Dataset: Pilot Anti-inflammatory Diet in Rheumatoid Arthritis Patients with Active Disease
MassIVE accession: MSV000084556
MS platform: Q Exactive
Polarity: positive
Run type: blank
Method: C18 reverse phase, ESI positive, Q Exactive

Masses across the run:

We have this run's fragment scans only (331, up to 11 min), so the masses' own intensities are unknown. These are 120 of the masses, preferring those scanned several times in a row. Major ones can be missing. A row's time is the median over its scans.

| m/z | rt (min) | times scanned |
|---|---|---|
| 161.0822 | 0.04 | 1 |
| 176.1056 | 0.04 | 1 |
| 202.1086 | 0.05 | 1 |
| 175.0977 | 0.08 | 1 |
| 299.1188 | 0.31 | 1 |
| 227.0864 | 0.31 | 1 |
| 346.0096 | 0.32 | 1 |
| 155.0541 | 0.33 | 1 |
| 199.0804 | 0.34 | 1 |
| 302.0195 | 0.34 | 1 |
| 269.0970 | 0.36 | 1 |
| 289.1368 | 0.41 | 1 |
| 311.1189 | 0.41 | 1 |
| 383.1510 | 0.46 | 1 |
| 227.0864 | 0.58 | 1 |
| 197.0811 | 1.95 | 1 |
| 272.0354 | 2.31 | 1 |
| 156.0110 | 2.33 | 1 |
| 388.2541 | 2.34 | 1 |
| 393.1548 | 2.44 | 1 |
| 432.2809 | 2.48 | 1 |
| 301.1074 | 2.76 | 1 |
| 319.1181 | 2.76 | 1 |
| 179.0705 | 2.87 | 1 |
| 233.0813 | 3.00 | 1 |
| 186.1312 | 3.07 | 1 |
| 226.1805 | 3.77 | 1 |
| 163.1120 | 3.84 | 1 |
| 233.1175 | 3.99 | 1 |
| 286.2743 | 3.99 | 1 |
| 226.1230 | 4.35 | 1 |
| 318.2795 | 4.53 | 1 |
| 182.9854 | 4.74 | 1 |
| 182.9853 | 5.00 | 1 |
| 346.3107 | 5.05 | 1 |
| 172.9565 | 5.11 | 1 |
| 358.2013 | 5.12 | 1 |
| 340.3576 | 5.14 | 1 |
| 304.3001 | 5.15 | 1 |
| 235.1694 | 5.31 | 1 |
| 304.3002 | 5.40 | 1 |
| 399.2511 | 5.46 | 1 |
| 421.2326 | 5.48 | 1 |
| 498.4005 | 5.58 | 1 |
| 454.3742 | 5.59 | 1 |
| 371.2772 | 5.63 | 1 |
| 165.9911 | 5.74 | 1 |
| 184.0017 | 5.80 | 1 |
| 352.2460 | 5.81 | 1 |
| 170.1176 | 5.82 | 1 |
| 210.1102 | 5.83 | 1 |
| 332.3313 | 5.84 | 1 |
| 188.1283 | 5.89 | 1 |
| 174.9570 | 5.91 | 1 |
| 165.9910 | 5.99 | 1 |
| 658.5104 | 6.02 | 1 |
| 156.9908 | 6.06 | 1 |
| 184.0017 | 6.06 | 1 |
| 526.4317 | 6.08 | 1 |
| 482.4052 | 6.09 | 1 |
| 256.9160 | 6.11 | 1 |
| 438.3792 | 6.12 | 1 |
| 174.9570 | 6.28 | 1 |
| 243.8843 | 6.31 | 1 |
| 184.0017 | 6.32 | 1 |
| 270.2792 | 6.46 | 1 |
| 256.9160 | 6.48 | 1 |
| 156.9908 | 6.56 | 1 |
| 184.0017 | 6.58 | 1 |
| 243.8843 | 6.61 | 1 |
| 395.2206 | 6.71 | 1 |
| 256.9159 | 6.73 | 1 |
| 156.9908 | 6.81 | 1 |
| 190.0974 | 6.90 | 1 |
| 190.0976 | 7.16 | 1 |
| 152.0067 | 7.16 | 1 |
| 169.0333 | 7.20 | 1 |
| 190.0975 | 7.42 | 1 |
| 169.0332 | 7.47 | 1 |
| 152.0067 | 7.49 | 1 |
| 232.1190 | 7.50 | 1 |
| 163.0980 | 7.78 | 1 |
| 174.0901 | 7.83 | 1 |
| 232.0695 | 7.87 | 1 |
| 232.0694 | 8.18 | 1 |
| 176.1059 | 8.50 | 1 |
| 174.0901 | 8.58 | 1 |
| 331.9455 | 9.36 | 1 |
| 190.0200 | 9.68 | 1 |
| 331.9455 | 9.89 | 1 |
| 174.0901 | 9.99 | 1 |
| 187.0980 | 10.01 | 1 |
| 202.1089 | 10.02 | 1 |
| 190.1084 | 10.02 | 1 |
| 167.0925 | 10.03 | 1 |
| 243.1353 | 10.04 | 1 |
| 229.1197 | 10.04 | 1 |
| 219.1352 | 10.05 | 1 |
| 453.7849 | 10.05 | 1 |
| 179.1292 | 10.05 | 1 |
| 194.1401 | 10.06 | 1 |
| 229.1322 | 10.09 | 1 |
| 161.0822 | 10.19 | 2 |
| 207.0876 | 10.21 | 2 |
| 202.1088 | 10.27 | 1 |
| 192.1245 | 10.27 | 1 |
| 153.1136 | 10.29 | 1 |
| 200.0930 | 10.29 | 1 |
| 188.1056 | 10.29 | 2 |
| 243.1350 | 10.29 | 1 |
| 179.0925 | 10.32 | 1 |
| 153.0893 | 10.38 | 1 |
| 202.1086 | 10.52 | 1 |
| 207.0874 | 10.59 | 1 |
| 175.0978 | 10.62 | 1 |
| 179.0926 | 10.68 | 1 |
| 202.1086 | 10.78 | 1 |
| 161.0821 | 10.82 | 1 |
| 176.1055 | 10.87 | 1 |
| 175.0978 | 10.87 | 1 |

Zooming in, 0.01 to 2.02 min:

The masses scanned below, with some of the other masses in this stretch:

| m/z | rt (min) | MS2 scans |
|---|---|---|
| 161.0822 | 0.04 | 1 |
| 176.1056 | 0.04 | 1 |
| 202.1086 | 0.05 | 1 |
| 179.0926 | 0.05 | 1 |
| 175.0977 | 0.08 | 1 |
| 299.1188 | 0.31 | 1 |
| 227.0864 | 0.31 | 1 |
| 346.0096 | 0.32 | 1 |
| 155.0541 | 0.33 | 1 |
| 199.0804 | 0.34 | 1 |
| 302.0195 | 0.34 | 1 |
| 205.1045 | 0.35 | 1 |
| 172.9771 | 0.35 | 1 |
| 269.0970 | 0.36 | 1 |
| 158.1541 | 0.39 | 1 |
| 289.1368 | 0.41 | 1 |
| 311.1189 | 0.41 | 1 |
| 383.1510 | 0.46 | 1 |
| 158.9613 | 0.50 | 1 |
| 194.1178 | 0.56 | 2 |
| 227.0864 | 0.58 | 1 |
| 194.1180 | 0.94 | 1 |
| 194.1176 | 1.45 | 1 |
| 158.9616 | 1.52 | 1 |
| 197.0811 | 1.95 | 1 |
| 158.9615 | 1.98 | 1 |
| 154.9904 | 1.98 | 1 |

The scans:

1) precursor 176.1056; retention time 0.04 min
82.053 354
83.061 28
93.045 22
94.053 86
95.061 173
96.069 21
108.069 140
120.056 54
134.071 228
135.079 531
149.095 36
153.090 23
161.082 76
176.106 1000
By mass alone: 161.082 C8H9N4+, 134.071 C7H8N3+, 120.056 C6H6N3+.

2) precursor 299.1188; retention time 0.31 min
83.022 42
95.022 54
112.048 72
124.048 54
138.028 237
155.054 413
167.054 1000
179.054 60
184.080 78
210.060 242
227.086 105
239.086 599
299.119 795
Likely formula C7H16N8O4 ([M+Na]+, ion C7H16N8NaO4+). Confidence 0.97.
Candidates for C7H16N8O4 [M+Na]+, with the chance of each: Trimethylenetetraurea, NC(=O)NCNC(=O)NCNC(=O)NCNC(N)=O: 49%; something else: 51%
Peak assignments: m/z 95.022 C2H4N2NaO+; m/z 124.048 C3H7N3NaO+; m/z 138.028 C3H5N3NaO2+; m/z 167.054 C4H8N4NaO2+; m/z 179.054 C5H8N4NaO2+; m/z 210.060 C5H9N5NaO3+; m/z 239.086 C6H12N6NaO3+; m/z 299.119 C7H16N8NaO4+ precursor

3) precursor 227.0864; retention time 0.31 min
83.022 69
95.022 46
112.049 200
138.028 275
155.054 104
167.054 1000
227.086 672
Likely formula C5H12N6O3 ([M+Na]+, ion C5H12N6NaO3+). Another ion of the same compound would help confirm this. Confidence 0.91.
Peak assignments: m/z 95.022 C2H4N2NaO+; m/z 138.028 C3H5N3NaO2+; m/z 167.054 C4H8N4NaO2+; m/z 227.086 C5H12N6NaO3+ precursor

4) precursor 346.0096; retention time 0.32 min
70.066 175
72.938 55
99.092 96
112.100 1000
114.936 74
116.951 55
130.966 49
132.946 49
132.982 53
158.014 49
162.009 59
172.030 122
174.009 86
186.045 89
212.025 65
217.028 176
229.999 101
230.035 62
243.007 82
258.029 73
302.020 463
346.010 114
Precursor loses CO2 to 302.020. By mass alone: 99.092 C5H11N2+, 70.066 C4H8N+. Possible markers: 70.066 (proline immonium).

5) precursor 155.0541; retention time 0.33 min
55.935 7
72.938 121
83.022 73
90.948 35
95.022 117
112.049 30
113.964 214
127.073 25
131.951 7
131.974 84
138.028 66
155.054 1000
Reads as inorganic or metal-containing ion. Confidence 0.80.

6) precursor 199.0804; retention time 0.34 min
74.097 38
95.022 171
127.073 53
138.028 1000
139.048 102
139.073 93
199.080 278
Tentative formulas, best first: C5H12N4NaO3+, score 0.09.

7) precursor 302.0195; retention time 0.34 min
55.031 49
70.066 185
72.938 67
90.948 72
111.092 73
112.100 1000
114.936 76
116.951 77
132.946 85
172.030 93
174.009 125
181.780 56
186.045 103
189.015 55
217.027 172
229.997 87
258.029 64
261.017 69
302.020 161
By mass alone: 70.066 C4H8N+. Possible markers: 70.066 (proline immonium).

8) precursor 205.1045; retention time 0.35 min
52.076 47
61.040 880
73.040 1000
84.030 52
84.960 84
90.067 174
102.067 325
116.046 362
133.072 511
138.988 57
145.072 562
Comes out with scan 3, and together they fit one molecule, C5H12N6O3, as [M+Na]+ there and [M+H]+ here. The ion is then C5H13N6O3+.
Peak assignments: m/z 73.040 C2H5N2O+; m/z 102.067 C3H8N3O+; m/z 116.046 C3H6N3O2+; m/z 145.072 C4H9N4O2+

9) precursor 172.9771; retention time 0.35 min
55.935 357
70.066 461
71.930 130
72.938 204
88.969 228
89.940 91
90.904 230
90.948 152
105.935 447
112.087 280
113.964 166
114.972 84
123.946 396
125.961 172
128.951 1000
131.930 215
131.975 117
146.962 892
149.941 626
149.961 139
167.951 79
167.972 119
Reads as inorganic or metal-containing ion. Confidence 0.80.

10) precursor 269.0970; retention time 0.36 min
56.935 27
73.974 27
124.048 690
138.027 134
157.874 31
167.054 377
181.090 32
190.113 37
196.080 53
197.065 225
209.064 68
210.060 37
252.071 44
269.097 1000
Ion formula probably C7H14N6NaO4+. Confidence 0.75.
Candidates for C7H14N6O4 [M+Na]+, with the chance of each: N-carbamoyl-3,3-bis(carbamoylamino)butanamide, CC(CC(=O)NC(N)=O)(NC(N)=O)NC(N)=O: 12%; something else: 88%
Peak assignments: m/z 124.048 C3H7N3NaO+; m/z 138.027 C3H5N3NaO2+; m/z 167.054 C4H8N4NaO2+; m/z 196.080 C5H11N5NaO2+; m/z 197.065 C5H10N4NaO3+; m/z 209.064 C6H10N4NaO3+; m/z 210.060 C5H9N5NaO3+; m/z 252.071 C7H11N5NaO4+; m/z 269.097 C7H14N6NaO4+ precursor

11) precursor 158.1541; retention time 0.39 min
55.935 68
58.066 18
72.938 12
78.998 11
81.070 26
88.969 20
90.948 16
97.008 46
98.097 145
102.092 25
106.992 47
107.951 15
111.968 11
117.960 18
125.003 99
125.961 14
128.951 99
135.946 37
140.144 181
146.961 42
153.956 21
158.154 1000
Composition C9H20NO+; not identified further.

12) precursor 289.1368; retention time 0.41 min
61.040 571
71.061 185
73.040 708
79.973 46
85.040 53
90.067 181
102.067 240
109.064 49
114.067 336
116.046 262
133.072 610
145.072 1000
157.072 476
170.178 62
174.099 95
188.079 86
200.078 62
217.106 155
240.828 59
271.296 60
Composition C8H17N8O4+; not identified further. Confidence 0.98.
Peak assignments: m/z 71.061 C3H7N2+; m/z 73.040 C2H5N2O+; m/z 85.040 C3H5N2O+; m/z 102.067 C3H8N3O+; m/z 114.067 C4H8N3O+; m/z 116.046 C3H6N3O2+; m/z 145.072 C4H9N4O2+; m/z 157.072 C5H9N4O2+; m/z 174.099 C5H12N5O2+; m/z 188.079 C5H10N5O3+; m/z 200.078 C6H10N5O3+

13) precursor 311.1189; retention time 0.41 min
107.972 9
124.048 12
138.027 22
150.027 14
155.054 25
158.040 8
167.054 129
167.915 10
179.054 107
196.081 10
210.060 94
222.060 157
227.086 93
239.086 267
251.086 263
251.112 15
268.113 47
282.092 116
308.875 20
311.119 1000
Ion formula probably C8H16N8NaO4+. Confidence 0.59.
Candidates for C8H16N8O4 [M+Na]+, with the chance of each: O=C1NCNC(=O)NCNC(=O)NCNC(=O)NCN1 (in silico): 17%; something else: 83%
Peak assignments: m/z 124.048 C3H7N3NaO+; m/z 138.027 C3H5N3NaO2+; m/z 150.027 C4H5N3NaO2+; m/z 167.054 C4H8N4NaO2+; m/z 179.054 C5H8N4NaO2+; m/z 210.060 C5H9N5NaO3+; m/z 222.060 C6H9N5NaO3+; m/z 239.086 C6H12N6NaO3+; m/z 251.086 C7H12N6NaO3+; m/z 268.113 C7H15N7NaO3+; m/z 282.092 C7H13N7NaO4+; m/z 311.119 C8H16N8NaO4+ precursor

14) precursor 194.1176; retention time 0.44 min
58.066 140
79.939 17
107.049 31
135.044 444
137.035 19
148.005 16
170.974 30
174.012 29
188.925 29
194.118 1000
Tentatively (4-carboxyphenyl)methyl-trimethylazanium, C[N+](C)(C)Cc1ccc(C(=O)O)cc1 (C11H16NO2, [M]+). Confidence 0.57.
Candidates for C11H16NO2 [M]+, with the chance of each: (4-carboxyphenyl)methyl-trimethylazanium, C[N+](C)(C)Cc1ccc(C(=O)O)cc1: 57%; (3-carboxyphenyl)methyl-trimethylazanium, C[N+](C)(C)Cc1cccc(C(=O)O)c1: 6%; something else: 37%
Peak assignments: m/z 58.066 C3H8N+; m/z 107.049 C7H7O+; m/z 135.044 C8H7O2+; m/z 194.118 C11H16NO2+ precursor

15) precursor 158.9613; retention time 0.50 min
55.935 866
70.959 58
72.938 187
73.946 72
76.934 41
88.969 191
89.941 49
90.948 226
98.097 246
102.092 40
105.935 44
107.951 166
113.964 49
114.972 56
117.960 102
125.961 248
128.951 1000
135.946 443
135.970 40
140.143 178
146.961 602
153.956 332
Reads as salt cluster ion. Confidence 0.80.

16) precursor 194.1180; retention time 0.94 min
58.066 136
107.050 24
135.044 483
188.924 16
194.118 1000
Tentatively (4-carboxyphenyl)methyl-trimethylazanium, C[N+](C)(C)Cc1ccc(C(=O)O)cc1 (C11H16NO2, [M]+). Confidence 0.58.
Candidates for C11H16NO2 [M]+, with the chance of each: (4-carboxyphenyl)methyl-trimethylazanium, C[N+](C)(C)Cc1ccc(C(=O)O)cc1: 58%; (3-carboxyphenyl)methyl-trimethylazanium, C[N+](C)(C)Cc1cccc(C(=O)O)c1: 6%; something else: 36%
Peak assignments: m/z 58.066 C3H8N+; m/z 107.050 C7H7O+; m/z 135.044 C8H7O2+; m/z 194.118 C11H16NO2+ precursor

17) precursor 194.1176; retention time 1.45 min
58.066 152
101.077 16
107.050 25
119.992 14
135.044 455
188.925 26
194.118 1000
Tentatively (4-carboxyphenyl)methyl-trimethylazanium, C[N+](C)(C)Cc1ccc(C(=O)O)cc1 (C11H16NO2, [M]+). Confidence 0.58.
Candidates for C11H16NO2 [M]+, with the chance of each: (4-carboxyphenyl)methyl-trimethylazanium, C[N+](C)(C)Cc1ccc(C(=O)O)cc1: 58%; (3-carboxyphenyl)methyl-trimethylazanium, C[N+](C)(C)Cc1cccc(C(=O)O)c1: 6%; something else: 36%
Peak assignments: m/z 58.066 C3H8N+; m/z 107.050 C7H7O+; m/z 135.044 C8H7O2+; m/z 194.118 C11H16NO2+ precursor

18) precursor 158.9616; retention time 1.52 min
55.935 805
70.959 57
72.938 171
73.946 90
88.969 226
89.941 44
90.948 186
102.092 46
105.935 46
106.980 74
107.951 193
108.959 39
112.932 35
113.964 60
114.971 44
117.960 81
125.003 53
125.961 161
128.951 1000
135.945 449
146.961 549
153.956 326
Reads as salt cluster ion. Confidence 0.80.

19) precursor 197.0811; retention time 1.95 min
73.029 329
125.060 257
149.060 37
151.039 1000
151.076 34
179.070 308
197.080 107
Tentatively beta-Hydroxypropiovanillone, COc1cc(C(=O)CCO)ccc1O (C10H12O4, [M+H]+). Confidence 0.57.
Candidates for C10H12O4 [M+H]+, with the chance of each: beta-Hydroxypropiovanillone, COc1cc(C(=O)CCO)ccc1O: 57%; 3-hydroxy-1-(3-hydroxy-4-methoxyphenyl)propan-1-one, COc1ccc(C(=O)CCO)cc1O: 3%; something else: 40%
Peak assignments: m/z 73.029 C3H5O2+; m/z 125.060 C7H9O2+; m/z 151.039 C8H7O3+; m/z 179.070 C10H11O3+; m/z 197.080 C10H13O4+ precursor

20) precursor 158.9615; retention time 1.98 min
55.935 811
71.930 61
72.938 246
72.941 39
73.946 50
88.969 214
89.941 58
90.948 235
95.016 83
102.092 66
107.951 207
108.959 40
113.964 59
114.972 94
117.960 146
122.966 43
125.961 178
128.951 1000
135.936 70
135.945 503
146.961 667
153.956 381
Reads as salt cluster ion. Confidence 0.80.

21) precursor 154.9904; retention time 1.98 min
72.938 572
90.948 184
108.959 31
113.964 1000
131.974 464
Reads as inorganic or metal-containing ion. Confidence 0.80.

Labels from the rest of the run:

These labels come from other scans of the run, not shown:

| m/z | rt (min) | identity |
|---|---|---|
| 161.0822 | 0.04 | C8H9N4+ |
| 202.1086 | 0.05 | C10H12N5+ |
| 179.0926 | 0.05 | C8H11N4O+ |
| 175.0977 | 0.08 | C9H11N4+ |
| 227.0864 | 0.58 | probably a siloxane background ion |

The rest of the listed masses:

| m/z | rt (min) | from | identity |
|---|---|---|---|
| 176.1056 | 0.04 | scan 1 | unknown |
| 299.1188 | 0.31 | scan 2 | probably C7H16N8O4 [M+Na]+ |
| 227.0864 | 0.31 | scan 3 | probably C5H12N6O3 [M+Na]+ |
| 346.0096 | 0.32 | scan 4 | unknown |
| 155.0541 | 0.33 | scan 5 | probably an inorganic or metal-containing ion |
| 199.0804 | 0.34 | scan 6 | unknown |
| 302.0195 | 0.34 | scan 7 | unknown |
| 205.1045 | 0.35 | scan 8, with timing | probably [M+H]+ of the molecule that gives 227.0864 (C5H12N6O3) |
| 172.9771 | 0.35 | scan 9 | probably an inorganic or metal-containing ion |
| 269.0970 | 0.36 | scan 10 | tentatively C7H14N6NaO4+ |
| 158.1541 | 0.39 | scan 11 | probably C9H20NO+ |
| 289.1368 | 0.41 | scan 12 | C8H17N8O4+ |
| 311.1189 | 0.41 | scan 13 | tentatively C8H16N8NaO4+ |
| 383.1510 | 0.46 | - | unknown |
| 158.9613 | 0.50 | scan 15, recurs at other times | probably a salt cluster ion (perhaps background, or a peak's tail) |
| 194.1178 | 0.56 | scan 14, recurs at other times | tentatively (4-carboxyphenyl)methyl-trimethylazanium, C11H16NO2 [M]+, usually a lab contaminant (perhaps background, or a peak's tail) |
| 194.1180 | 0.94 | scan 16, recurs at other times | tentatively (4-carboxyphenyl)methyl-trimethylazanium, C11H16NO2 [M]+, usually a lab contaminant (perhaps background, or a peak's tail) |
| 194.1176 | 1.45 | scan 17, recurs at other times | tentatively (4-carboxyphenyl)methyl-trimethylazanium, C11H16NO2 [M]+, usually a lab contaminant (perhaps background, or a peak's tail) |
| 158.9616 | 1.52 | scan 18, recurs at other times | probably a salt cluster ion (perhaps background, or a peak's tail) |
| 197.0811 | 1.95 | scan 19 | tentatively beta-Hydroxypropiovanillone, C10H12O4 [M+H]+ |
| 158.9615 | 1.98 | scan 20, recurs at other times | probably a salt cluster ion (perhaps background, or a peak's tail) |
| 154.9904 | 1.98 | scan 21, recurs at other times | probably an inorganic or metal-containing ion (perhaps background, or a peak's tail) |

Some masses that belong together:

- At 0.31 min, 2 masses probably come from one molecule, C5H12N6O3: 227.0864 [M+Na]+ and 205.1045 [M+H]+.